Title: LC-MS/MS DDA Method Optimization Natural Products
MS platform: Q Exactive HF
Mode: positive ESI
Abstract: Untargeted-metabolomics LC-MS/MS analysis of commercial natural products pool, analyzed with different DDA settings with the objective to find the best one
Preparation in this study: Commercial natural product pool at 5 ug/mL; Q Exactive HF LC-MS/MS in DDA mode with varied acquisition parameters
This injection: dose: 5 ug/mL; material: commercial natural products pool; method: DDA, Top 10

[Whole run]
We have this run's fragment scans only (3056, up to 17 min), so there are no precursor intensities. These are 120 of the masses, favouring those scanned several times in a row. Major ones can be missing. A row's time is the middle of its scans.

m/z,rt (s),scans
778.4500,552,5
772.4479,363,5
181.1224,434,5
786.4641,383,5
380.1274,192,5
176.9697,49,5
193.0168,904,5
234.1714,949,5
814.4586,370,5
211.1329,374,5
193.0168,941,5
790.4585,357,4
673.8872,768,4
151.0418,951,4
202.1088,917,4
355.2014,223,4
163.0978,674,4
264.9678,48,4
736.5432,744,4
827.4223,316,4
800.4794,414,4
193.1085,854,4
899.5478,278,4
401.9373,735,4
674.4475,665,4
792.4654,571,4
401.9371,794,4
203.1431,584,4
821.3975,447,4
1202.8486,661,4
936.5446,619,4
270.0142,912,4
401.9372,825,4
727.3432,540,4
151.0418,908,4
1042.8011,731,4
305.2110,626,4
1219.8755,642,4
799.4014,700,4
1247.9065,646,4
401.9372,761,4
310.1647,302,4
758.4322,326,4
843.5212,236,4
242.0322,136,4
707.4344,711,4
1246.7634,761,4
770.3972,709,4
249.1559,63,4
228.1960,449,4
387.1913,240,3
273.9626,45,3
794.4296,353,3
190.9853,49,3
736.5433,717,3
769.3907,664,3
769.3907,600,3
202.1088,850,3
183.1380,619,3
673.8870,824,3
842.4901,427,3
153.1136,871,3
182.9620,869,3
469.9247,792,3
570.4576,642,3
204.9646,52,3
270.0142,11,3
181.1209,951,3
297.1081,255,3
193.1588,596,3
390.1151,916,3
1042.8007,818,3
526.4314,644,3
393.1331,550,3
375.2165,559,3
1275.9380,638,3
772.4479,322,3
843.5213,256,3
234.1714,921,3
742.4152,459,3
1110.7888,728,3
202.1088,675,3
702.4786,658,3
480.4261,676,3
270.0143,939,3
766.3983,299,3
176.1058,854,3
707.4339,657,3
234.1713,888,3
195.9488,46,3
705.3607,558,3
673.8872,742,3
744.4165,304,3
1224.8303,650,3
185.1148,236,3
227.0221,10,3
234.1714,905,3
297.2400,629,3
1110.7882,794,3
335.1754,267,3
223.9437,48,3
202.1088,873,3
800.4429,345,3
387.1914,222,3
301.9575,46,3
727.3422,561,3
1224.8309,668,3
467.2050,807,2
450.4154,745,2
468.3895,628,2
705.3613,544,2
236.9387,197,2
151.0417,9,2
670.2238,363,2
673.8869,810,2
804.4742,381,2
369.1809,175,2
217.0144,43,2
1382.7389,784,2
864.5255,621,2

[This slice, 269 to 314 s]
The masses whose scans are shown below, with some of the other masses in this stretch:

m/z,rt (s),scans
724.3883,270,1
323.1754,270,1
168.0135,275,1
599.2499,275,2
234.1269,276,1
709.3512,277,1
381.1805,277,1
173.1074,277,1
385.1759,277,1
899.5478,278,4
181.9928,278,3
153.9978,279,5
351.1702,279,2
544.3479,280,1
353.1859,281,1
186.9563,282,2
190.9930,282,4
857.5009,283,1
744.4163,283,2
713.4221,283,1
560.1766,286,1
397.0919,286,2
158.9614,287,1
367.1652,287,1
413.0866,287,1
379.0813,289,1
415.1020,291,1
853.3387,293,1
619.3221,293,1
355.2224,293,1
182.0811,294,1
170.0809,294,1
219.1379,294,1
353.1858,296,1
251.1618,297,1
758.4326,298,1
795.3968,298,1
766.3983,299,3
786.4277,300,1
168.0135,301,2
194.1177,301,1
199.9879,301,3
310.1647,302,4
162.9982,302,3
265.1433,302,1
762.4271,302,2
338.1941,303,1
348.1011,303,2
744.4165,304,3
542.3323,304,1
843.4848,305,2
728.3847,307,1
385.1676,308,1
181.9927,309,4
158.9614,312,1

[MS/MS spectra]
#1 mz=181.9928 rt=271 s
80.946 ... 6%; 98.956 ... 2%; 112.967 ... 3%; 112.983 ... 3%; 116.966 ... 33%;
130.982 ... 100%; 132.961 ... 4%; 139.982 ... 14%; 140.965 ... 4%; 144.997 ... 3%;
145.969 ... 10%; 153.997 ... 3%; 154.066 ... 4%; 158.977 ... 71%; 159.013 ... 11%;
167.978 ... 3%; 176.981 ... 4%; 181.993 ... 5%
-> Reads as inorganic or metal-containing ion. (p = 0.80)

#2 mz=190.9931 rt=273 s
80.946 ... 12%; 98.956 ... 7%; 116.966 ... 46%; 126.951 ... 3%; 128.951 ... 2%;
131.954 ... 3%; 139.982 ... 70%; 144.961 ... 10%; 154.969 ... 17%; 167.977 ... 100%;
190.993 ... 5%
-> Reads as inorganic or metal-containing ion. (p = 0.80)

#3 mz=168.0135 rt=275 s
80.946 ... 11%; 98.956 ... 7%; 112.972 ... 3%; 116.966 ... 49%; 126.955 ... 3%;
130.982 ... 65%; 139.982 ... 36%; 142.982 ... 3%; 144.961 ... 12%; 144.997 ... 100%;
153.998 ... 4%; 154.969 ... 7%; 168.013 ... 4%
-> Reads as inorganic or metal-containing ion. (p = 0.80)

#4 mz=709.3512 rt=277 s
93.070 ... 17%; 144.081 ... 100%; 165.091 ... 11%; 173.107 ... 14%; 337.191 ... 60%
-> Fragments with one fitting formula: 173.107 C11H13N2+, 144.081 C10H10N+, 93.070 C7H9+.

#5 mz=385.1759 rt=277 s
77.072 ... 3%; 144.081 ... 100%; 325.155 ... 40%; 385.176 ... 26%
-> Precursor loses C2H4O2 to 325.155. Fragment formulas: 325.155 C19H21N2O3+, 144.081 C10H10N+. C21H25N2O5+; most likely C21H24N2O5 as [M+H]+. No structure assigned. (p = 0.81).
Possible structures for C21H24N2O5 [M+H]+ (probability):
CC(=O)OC(CO)C1CC2c3[nH]c4ccccc4c3CCN2CC1=CC(=O)O (in silico) 0.06
CC(=O)OCC(OC(C)=O)C1CC(=O)N2CCc3c([nH]c4ccccc34)C2C1 0.04
not listed 0.90

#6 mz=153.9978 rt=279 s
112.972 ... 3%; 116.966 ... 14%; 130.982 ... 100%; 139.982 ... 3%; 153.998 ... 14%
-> Reads as inorganic or metal-containing ion. (p = 0.80)

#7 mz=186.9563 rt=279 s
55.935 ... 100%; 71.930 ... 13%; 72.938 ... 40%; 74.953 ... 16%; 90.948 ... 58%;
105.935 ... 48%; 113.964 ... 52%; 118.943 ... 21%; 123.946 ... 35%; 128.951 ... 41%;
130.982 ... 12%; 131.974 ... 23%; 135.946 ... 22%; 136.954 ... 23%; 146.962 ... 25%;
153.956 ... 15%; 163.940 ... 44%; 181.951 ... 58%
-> Reads as inorganic or metal-containing ion. (p = 0.80)

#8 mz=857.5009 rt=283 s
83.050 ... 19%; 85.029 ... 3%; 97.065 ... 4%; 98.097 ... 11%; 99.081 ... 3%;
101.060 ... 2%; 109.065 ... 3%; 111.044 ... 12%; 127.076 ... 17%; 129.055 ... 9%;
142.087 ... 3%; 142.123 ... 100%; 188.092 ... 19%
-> Fragment formulas: 188.092 C8H14NO4+, 142.123 C8H16NO+, 83.050 C5H7O+. Ion formula probably C43H73N2O15+. (p = 0.74) Likely class: Organooxygen compounds.

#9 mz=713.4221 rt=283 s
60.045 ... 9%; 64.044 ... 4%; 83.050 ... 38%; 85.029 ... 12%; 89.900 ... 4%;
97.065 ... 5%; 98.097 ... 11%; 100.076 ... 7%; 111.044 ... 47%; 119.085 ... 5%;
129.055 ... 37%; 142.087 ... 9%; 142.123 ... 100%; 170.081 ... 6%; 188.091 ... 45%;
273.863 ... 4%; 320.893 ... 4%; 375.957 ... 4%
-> Peaks explained: 188.091 C8H14NO4+, 142.123 C8H16NO+, 111.044 C6H7O2+, 83.050 C5H7O+. Ion formula probably C36H61N2O12+. (p = 0.77)

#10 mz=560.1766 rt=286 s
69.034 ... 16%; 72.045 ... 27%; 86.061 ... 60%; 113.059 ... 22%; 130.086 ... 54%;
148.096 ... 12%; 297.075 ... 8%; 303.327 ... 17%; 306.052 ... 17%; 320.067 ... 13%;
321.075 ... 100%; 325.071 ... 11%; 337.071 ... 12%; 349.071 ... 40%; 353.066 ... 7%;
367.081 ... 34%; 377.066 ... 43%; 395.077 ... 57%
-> Assigned ions: 395.077 C21H15O8+, 367.081 C20H15O7+, 349.071 C20H13O6+, 321.075 C19H13O5+, 130.086 C6H12NO2+, 86.061 C4H8NO+. Tentatively COc1cccc2c1C(=O)c1c(O)c3c(c(O)c1C2=O)CC(O)(C(=O)C(O)O)CC3OC1CC(N)C(O)C(C)O1 or a related isomer (C27H29NO12, [M+H]+). (p = 0.52). Likely class: Anthracyclines.
Possible structures for C27H29NO12 [M+H]+ (probability):
COc1cccc2c1C(=O)c1c(O)c3c(c(O)c1C2=O)CC(O)(C(=O)C(O)O)CC3OC1CC(N)C(O)C(C)O1 0.23
COc1cccc2c1C(=O)c1c(O)c3c(c(O)c1C2=O)CC(O)(C(=O)CO)CC3(O)OC1CC(N)C(O)C(C)O1 0.04
not listed 0.73

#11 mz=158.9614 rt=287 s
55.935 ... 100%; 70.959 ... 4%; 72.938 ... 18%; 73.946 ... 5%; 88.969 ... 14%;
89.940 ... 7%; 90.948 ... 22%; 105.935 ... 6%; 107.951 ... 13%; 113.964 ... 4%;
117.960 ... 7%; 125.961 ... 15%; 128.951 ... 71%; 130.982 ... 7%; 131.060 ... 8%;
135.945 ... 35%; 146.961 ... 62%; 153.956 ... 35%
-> Reads as salt cluster ion. (p = 0.80)

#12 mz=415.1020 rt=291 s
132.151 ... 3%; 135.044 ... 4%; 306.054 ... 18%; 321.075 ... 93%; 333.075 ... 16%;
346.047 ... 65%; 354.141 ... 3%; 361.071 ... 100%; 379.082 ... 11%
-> Precursor loses 2 H2O to 379.082, 3 H2O to 361.071. Peaks explained: 361.071 C21H13O6+, 321.075 C19H13O5+. Likely Adriamycinone, COc1cccc2c1C(=O)c1c(O)c3c(c(O)c1C2=O)CC(O)(C(=O)CO)CC3O (C21H18O9, [M+H]+). (p = 0.79). Likely class: Naphthacenes.
Possible structures for C21H18O9 [M+H]+ (probability):
Adriamycinone, COc1cccc2c1C(=O)c1c(O)c3c(c(O)c1C2=O)CC(O)(C(=O)CO)CC3O 0.79
not listed 0.21

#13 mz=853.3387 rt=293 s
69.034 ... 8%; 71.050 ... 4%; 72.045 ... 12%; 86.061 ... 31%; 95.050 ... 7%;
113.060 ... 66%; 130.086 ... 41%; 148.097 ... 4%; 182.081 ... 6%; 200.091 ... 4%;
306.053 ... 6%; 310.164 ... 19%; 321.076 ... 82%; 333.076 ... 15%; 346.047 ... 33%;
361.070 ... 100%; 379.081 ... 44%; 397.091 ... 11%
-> Fragments with one fitting formula: 130.086 C6H12NO2+, 113.060 C6H9O2+, 86.061 C4H8NO+.

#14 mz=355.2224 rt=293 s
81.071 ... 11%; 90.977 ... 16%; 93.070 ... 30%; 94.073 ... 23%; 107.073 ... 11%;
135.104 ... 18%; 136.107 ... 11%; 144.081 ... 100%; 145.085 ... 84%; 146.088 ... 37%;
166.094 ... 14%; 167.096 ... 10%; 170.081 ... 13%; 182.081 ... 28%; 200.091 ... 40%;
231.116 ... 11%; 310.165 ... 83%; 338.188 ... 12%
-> Precursor loses C2H7N to 310.165. Fragments with one fitting formula: 144.081 C10H10N+, 93.070 C7H9+.

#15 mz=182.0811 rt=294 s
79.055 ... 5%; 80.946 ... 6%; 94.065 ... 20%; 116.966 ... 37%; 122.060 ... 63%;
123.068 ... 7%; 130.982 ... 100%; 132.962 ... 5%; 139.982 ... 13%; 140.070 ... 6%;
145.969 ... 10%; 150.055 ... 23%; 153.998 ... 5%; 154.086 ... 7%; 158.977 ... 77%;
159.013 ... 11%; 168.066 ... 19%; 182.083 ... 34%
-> Precursor loses CH4O to 150.055, C2H4O2 to 122.060. Composition C9H12NO3+; not identified further. A better scan would help confirm this. Much of the strong signal is not assigned to this ion.

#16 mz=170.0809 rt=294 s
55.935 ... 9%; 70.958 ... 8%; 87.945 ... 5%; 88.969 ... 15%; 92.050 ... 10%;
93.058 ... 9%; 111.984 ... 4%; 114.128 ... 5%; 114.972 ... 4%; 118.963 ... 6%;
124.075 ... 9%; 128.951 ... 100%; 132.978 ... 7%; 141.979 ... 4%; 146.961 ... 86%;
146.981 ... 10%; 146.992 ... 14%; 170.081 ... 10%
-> Composition C8H12NO3+; not identified further. A better scan would help confirm this. Much of the strong signal is not assigned to this ion.

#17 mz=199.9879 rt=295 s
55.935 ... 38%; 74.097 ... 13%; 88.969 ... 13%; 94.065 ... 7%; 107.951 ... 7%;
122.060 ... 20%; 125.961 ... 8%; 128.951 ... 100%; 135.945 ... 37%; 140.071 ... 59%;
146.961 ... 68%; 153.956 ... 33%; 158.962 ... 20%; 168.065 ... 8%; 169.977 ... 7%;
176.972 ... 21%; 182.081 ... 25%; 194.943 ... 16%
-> Reads as inorganic or metal-containing ion. (p = 0.80)

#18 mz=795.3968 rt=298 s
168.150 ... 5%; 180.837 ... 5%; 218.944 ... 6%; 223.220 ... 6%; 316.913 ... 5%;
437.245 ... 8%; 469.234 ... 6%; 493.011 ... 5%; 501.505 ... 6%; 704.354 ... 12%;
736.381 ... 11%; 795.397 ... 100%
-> Ion formula probably C45H55N4O9+. A better scan would help confirm this.

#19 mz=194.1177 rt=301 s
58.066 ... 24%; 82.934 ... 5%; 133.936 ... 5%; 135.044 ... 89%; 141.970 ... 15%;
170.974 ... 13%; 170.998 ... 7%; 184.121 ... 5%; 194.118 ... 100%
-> Precursor loses C3H9N to 135.044. C11H16NO2+; most likely C11H15NO2 as [M+H]+. No structure assigned. A better scan would help confirm this. (p = 0.90)

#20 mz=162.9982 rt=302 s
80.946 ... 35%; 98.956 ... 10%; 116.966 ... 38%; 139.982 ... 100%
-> Reads as inorganic or metal-containing ion. (p = 0.80)

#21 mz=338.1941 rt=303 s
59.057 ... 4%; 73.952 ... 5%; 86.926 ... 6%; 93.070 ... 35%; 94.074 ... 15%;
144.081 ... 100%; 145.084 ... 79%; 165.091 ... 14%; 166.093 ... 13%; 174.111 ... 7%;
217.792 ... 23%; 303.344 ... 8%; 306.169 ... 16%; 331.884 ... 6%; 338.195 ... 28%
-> Precursor loses CH4O to 306.169. Composition C21H25N2O2+; not identified further. What was isolated is the M+1 isotope of that ion. (p = 0.98)

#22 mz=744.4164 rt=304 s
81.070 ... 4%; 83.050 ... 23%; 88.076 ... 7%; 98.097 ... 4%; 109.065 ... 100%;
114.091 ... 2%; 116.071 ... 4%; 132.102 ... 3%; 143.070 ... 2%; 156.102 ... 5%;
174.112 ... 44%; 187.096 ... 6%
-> Assigned product ions: 187.096 C9H15O4+, 174.112 C8H16NO3+, 156.102 C8H14NO2+, 109.065 C7H9O+, 88.076 C4H10NO+, 83.050 C5H7O+. [M+H]+ of C37H61NO14; best candidate, uncertain: Leucomycin A9, COC1C(O)CC(=O)OC(C)CC=CC=CC(O)C(C)CC(CC=O)C1OC1OC(C)C(OC2CC(C)(O)C(OC(C)=O)C(C)O2)C(N(C)C)C1O. (p = 0.69).
Possible structures for C37H61NO14 [M+H]+ (probability):
Leucomycin A9, COC1C(O)CC(=O)OC(C)CC=CC=CC(O)C(C)CC(CC=O)C1OC1OC(C)C(OC2CC(C)(O)C(OC(C)=O)C(C)O2)C(N(C)C)C1O 0.69
COC1C(OC(C)=O)CC(=O)OC(C)CC=CC=CC(O)C(C)CC(CC=O)C1OC1OC(C)C(OC2CC(C)(O)C(O)C(C)O2)C(N(C)C)C1O 0.04
not listed 0.27

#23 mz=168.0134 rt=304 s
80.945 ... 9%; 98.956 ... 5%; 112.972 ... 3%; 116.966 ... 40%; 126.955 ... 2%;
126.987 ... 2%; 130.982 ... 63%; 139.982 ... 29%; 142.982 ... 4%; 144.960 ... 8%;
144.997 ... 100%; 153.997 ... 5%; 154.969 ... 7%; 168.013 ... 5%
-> Reads as inorganic or metal-containing ion. (p = 0.80)

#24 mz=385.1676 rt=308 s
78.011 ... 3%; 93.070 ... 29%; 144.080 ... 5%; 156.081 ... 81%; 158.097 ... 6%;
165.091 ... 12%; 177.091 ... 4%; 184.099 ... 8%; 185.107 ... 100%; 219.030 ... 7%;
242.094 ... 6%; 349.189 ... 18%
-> Ion formula probably C22H26ClN2O2+. (p = 0.50)

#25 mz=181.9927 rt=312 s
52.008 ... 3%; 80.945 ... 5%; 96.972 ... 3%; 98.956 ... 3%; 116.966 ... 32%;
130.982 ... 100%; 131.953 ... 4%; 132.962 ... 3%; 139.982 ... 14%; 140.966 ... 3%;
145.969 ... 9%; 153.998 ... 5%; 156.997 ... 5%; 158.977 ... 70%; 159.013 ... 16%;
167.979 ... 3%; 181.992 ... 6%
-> Reads as inorganic or metal-containing ion. (p = 0.80)

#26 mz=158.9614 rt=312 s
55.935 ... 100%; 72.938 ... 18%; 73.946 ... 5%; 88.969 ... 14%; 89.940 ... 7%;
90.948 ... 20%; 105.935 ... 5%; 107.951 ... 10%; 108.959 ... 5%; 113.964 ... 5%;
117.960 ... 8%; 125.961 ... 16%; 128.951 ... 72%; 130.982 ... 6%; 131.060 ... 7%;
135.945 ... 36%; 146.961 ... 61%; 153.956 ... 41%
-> Reads as salt cluster ion. (p = 0.80)

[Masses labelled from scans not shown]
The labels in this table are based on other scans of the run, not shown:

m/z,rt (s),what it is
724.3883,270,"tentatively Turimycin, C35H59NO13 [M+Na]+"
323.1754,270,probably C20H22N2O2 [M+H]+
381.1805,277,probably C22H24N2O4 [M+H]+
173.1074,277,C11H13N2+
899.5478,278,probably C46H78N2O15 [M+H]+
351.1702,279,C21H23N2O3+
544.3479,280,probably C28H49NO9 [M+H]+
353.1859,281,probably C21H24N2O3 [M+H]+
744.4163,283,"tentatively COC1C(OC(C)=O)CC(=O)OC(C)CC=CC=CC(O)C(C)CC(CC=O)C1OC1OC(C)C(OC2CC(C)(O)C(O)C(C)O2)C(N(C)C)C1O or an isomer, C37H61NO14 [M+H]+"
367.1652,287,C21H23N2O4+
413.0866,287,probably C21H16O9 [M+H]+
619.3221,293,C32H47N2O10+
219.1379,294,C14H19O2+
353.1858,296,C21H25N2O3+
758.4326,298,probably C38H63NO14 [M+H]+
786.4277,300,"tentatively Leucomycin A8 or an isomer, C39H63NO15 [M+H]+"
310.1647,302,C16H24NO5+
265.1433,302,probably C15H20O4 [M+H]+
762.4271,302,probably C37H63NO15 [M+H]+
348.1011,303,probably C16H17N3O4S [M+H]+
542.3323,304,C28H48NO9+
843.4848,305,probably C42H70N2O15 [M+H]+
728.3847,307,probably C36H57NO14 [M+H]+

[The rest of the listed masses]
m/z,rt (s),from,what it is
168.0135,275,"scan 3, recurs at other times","probably an inorganic or metal-containing ion (perhaps background, or a peak's tail)"
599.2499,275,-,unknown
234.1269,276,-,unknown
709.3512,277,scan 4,unknown
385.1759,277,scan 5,probably C21H24N2O5 [M+H]+
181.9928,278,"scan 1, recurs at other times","probably an inorganic or metal-containing ion (perhaps background, or a peak's tail)"
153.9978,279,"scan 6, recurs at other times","probably an inorganic or metal-containing ion (perhaps background, or a peak's tail)"
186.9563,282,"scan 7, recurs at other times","probably an inorganic or metal-containing ion (perhaps background, or a peak's tail)"
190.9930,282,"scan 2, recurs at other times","probably an inorganic or metal-containing ion (perhaps background, or a peak's tail)"
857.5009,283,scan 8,tentatively C43H73N2O15+
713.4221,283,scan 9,tentatively C36H61N2O12+
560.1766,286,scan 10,"tentatively COc1cccc2c1C(=O)c1c(O)c3c(c(O)c1C2=O)CC(O)(C(=O)C(O)O)CC3OC1CC(N)C(O)C(C)O1 or an isomer, C27H29NO12 [M+H]+"
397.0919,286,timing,probably [M+H-H2O]+ of the molecule that gives 415.1020 (likely Adriamycinone)
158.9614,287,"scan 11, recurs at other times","probably a salt cluster ion (perhaps background, or a peak's tail)"
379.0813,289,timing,probably [M+H-2H2O]+ of the molecule that gives 415.1020 (likely Adriamycinone)
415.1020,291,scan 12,"likely Adriamycinone, C21H18O9 [M+H]+"
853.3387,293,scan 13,unknown
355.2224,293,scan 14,unknown
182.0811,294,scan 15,probably C9H12NO3+ (the spectrum may be mixed)
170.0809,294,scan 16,probably C8H12NO3+ (the spectrum may be mixed)
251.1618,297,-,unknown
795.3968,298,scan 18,tentatively C45H55N4O9+
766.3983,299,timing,probably [M+Na]+ of the molecule that gives 744.4165 (tentatively Leucomycin A9)
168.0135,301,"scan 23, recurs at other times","probably an inorganic or metal-containing ion (perhaps background, or a peak's tail)"
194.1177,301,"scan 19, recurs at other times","probably C11H15NO2 [M+H]+ (perhaps background, or a peak's tail)"
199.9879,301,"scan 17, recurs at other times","probably an inorganic or metal-containing ion (perhaps background, or a peak's tail)"
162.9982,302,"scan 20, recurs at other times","probably an inorganic or metal-containing ion (perhaps background, or a peak's tail)"
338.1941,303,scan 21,perhaps an isotope peak of C21H25N2O2+
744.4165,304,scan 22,"tentatively Leucomycin A9, C37H61NO14 [M+H]+"
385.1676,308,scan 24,tentatively C22H26ClN2O2+
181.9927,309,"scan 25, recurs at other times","probably an inorganic or metal-containing ion (perhaps background, or a peak's tail)"
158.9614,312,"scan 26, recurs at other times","probably a salt cluster ion (perhaps background, or a peak's tail)"

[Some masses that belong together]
- At 291 s, 3 masses probably come from one molecule, likely Adriamycinone (C21H18O9): 415.1020 [M+H]+, 397.0919 [M+H-H2O]+ and 379.0813 [M+H-2H2O]+.
- At 304 s, 2 masses probably come from one molecule, tentatively Leucomycin A9 (C37H61NO14): 744.4165 [M+H]+ and 766.3983 [M+Na]+.